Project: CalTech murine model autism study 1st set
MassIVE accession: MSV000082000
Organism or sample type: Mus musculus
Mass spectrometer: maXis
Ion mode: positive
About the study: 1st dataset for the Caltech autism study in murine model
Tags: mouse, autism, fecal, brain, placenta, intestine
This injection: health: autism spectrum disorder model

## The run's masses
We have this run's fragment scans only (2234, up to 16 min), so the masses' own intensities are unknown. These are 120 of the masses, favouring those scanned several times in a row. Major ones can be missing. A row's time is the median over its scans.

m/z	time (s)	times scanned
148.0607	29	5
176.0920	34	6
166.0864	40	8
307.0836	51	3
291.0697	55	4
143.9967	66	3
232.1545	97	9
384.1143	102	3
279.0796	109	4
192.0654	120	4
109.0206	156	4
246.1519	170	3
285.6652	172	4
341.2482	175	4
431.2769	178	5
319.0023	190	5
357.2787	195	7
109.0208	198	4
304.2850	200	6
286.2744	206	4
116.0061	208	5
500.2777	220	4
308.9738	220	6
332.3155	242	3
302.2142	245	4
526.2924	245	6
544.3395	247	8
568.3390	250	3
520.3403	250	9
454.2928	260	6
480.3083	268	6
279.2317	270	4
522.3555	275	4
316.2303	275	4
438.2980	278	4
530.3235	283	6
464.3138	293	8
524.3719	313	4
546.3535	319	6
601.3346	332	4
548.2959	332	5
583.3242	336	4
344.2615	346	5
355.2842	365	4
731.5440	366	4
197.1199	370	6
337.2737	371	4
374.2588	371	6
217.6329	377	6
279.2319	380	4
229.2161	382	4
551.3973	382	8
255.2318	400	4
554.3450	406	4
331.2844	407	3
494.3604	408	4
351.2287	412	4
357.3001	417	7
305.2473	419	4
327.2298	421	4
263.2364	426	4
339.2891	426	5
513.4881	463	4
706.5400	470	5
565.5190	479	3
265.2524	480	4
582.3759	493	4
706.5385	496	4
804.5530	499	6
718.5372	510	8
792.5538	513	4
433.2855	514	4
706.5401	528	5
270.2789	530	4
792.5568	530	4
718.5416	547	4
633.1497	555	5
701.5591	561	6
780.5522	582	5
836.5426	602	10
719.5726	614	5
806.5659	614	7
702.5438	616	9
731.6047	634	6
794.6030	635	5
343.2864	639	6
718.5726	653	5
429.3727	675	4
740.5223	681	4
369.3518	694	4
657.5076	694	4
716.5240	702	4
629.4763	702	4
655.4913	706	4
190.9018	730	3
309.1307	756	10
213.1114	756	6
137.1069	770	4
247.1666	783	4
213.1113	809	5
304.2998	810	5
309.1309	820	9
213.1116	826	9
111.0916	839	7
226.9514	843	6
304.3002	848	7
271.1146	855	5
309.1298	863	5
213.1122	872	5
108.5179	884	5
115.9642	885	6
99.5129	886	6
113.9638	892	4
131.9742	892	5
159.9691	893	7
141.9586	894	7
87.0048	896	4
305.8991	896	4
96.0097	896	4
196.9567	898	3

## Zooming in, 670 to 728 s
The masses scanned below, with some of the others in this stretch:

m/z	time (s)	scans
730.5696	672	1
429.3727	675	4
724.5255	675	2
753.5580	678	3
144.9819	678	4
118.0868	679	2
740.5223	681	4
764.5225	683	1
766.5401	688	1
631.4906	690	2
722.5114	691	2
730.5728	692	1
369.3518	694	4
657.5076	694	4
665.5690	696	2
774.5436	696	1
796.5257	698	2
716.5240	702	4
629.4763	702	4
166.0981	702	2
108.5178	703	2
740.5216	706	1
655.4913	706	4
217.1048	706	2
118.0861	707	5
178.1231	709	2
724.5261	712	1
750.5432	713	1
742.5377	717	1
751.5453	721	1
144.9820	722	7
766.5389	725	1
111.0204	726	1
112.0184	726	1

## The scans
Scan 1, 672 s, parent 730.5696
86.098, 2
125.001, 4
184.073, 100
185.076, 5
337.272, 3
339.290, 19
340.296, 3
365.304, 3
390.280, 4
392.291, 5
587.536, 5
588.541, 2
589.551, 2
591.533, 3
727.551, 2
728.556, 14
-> The ion is C41H81NO7P+. (p = 0.91). Likely class: Glycerophospholipids.
Peak formulas, by exact mass: 392.291 C20H43NO4P+; 339.290 C21H39O3+; 184.073 C5H15NO4P+

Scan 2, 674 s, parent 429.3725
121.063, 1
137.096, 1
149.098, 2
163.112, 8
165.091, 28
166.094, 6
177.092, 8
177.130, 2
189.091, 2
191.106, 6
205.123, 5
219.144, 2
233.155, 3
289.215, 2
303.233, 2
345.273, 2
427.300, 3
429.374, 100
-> C29H49O2+; most likely C29H48O2 as [M+H]+. No structure assigned. (p = 0.72).
Peak formulas, by exact mass: 429.374 C29H49O2+ precursor; 303.233 C20H31O2+ loss of C9H18; 233.155 C15H21O2+ loss of C14H28; 205.123 C13H17O2+; 191.106 C12H15O2+; 189.091 C12H13O2+; 177.092 C11H13O2+; 165.091 C10H13O2+; 163.112 C11H15O+; 137.096 C9H13O+
Possible structures for C29H48O2 [M+H]+ (probability): Cc1c(C)c2c(c(C)c1O)CCC(C)(C=CCC(C)CCCC(C)CCCC(C)C)O2 0.16; not listed 0.84

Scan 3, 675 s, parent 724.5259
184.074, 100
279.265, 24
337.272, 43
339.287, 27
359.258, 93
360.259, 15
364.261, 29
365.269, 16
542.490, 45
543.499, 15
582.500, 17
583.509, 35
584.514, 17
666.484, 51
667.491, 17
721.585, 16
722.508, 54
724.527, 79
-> The ion is C41H75NO7P+. (p = 0.97). Likely class: Glycerophospholipids.
Peak formulas, by exact mass: 724.527 C41H75NO7P+ precursor; 667.491 C38H70NO6P+•; 666.484 C38H69NO6P+ loss of C3H6O; 583.509 C39H67O3+ loss of C2H8NO4P; 582.500 C35H69NO3P+ loss of C6H6O4; 365.269 C22H37O4+; 364.261 C18H39NO4P+; 359.258 C23H35O3+; 184.074 C5H15NO4P+

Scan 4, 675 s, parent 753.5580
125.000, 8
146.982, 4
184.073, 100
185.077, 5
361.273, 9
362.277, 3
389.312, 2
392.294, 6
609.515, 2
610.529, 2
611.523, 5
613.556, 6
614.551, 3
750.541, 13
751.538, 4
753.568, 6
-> Tentative composition C43H79NO7P+.

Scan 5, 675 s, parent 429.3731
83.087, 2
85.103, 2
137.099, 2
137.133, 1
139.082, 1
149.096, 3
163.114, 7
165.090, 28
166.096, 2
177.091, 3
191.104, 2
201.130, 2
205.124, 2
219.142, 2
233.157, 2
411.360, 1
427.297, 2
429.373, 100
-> The ion is C29H49O2+. A better scan would help confirm this. (p = 0.97).
Peak formulas, by exact mass: 429.373 C29H49O2+ precursor; 411.360 C29H47O+ loss of H2O; 177.091 C11H13O2+; 165.090 C10H13O2+; 149.096 C10H13O+; 137.133 C10H17+; 83.087 C6H11+

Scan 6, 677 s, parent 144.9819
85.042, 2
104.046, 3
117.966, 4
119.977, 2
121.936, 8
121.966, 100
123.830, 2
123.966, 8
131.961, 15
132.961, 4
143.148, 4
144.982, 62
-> Reads as inorganic or metal-containing ion. (p = 0.80)

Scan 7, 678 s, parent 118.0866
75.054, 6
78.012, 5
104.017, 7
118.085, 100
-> Tentative composition C5H12NO2+. A better scan would help confirm this.

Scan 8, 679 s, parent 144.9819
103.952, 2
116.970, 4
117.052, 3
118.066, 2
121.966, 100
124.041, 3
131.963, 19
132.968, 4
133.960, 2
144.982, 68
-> Reads as inorganic or metal-containing ion. (p = 0.80)

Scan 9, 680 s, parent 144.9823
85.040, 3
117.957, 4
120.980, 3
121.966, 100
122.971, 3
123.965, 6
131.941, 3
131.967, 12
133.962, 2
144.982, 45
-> Reads as inorganic or metal-containing ion. (p = 0.80)

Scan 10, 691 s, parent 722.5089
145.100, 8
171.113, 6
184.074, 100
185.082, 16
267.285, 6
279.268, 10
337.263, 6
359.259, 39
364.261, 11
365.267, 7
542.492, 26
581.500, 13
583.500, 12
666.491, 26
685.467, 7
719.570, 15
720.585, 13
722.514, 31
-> Tentative composition C41H73NO7P+. (p = 0.89). Likely class: Glycerophospholipids.
Peak formulas, by exact mass: 722.514 C41H73NO7P+ precursor; 542.492 C36H64NO2+ loss of C5H9O5P; 365.267 C22H37O4+; 364.261 C18H39NO4P+; 359.259 C23H35O3+; 279.268 C19H35O+; 185.082 C9H13O4+; 184.074 C5H15NO4P+

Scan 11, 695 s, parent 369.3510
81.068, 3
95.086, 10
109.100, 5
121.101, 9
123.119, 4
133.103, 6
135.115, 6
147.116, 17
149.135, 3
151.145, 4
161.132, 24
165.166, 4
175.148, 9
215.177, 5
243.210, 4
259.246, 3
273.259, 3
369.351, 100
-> The ion is C27H45+. (p = 1.00).
Peak formulas, by exact mass: 369.351 C27H45+ precursor; 273.259 C20H33+ loss of C7H12; 243.210 C18H27+ loss of C9H18; 175.148 C13H19+ loss of C14H26; 161.132 C12H17+; 147.116 C11H15+; 121.101 C9H13+; 95.086 C7H11+

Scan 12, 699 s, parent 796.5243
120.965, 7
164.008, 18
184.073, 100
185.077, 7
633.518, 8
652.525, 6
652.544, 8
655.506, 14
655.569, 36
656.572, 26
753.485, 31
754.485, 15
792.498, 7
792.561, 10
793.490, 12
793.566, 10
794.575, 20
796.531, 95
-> The ion is C45H76NNaO7P+. (p = 0.96). Likely class: Glycerophospholipids. Another ion of the same compound would help confirm this.
Peak formulas, by exact mass: 796.531 C45H76NNaO7P+ precursor; 753.485 C43H71NaO7P+ loss of C2H5N; 656.572 C44H75NNaO+ loss of CHO6P; 655.569 C43H75O4+ loss of C2HNNaO3P; 655.506 C43H68NaO3+ loss of C2H8NO4P; 164.008 C6H5NaO4+•

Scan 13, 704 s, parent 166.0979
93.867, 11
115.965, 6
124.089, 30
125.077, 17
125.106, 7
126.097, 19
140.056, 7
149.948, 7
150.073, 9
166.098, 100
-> The ion is C8H12N3O+. A better scan would help confirm this.

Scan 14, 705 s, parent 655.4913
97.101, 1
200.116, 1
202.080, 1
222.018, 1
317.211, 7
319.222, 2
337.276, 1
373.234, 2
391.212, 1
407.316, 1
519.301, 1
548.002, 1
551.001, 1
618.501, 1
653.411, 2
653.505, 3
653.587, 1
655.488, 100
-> Tentative composition C39H68NaO6+.

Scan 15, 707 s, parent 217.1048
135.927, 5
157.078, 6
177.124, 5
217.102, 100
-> Reads as inorganic or metal-containing ion. A better scan would help confirm this. (p = 0.72)

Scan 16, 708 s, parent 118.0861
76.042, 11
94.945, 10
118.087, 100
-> Tentative composition C5H12NO2+. A better scan would help confirm this.

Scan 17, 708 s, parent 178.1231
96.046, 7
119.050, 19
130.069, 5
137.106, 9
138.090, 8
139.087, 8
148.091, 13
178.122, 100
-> The ion is C11H16NO+. A better scan would help confirm this.

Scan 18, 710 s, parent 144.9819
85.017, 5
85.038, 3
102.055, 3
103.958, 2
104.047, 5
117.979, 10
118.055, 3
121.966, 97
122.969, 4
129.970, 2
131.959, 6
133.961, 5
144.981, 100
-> Reads as inorganic or metal-containing ion. (p = 0.80)

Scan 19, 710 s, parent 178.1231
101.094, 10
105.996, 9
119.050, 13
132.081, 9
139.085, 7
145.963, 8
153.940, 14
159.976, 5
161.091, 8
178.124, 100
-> Tentative composition C11H16NO+. A better scan would help confirm this.

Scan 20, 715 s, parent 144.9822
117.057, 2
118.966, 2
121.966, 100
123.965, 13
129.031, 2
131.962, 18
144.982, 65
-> Reads as inorganic or metal-containing ion. (p = 0.80)

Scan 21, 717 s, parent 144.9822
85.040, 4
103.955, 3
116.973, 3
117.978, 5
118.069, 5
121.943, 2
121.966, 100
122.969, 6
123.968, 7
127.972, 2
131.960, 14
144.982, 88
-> Reads as inorganic or metal-containing ion. (p = 0.80)

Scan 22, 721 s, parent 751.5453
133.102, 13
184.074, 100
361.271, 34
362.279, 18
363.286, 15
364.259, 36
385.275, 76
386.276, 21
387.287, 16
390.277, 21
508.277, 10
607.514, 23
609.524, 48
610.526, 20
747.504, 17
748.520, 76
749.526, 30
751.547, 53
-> Tentative composition C43H77NO7P+. What was isolated is the M+1 isotope of that ion.

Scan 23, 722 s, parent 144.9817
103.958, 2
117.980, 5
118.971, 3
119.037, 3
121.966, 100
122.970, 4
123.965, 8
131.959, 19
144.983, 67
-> Reads as inorganic or metal-containing ion. (p = 0.80)

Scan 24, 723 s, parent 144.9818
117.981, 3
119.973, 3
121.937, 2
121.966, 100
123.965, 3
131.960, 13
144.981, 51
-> Reads as inorganic or metal-containing ion. (p = 0.80)

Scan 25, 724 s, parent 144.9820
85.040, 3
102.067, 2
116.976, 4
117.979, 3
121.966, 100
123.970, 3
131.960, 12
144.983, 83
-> Reads as inorganic or metal-containing ion. (p = 0.80)

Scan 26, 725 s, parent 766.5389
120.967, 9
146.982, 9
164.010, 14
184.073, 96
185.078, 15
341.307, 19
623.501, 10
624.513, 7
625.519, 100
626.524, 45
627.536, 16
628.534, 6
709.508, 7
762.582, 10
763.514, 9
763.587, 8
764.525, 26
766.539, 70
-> The ion is C43H77NO8P+. (p = 0.99). Likely class: Glycerophospholipids.
Peak formulas, by exact mass: 766.539 C43H77NO8P+ precursor; 628.534 C40H70NO4+ loss of C3H7O4P; 627.536 C41H71O4+ loss of C2H6NO4P; 624.513 C37H71NO4P+ loss of C6H6O4; 341.307 C21H41O3+; 184.073 C5H15NO4P+

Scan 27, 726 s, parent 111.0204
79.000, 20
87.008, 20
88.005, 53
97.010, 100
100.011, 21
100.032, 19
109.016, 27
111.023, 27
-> The ion is C2H8O3P+. A better scan would help confirm this.

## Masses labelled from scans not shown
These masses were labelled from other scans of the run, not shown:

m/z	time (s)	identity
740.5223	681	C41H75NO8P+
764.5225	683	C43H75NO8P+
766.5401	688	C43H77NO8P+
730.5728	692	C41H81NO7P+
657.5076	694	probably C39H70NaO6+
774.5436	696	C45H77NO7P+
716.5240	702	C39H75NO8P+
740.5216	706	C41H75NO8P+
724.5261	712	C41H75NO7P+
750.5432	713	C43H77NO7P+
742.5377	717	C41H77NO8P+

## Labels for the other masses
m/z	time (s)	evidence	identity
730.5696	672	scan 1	C41H81NO7P+
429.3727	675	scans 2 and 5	probably C29H48O2 [M+H]+
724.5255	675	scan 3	C41H75NO7P+
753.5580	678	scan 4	perhaps an isotope peak of C43H79NO7P+
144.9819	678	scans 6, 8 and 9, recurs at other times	probably an inorganic or metal-containing ion (perhaps background, or a peak's tail)
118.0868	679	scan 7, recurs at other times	tentatively C5H12NO2+ (perhaps background, or a peak's tail)
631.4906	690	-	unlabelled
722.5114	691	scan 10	tentatively C41H73NO7P+
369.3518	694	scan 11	C27H45+
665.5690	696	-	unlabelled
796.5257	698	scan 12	probably C45H76NNaO7P+
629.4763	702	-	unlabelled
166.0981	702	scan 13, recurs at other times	probably C8H12N3O+ (perhaps background, or a peak's tail)
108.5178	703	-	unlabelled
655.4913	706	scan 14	tentatively C39H68NaO6+
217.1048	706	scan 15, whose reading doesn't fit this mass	unlabelled
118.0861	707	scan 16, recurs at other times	tentatively C5H12NO2+ (perhaps background, or a peak's tail)
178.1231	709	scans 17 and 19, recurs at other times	probably C11H16NO+ (perhaps background, or a peak's tail)
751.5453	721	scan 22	perhaps an isotope peak of C43H77NO7P+
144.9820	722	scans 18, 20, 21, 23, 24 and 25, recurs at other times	probably an inorganic or metal-containing ion (perhaps background, or a peak's tail)
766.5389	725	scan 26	C43H77NO8P+
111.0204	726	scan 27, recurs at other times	probably C2H8O3P+ (perhaps background, or a peak's tail)
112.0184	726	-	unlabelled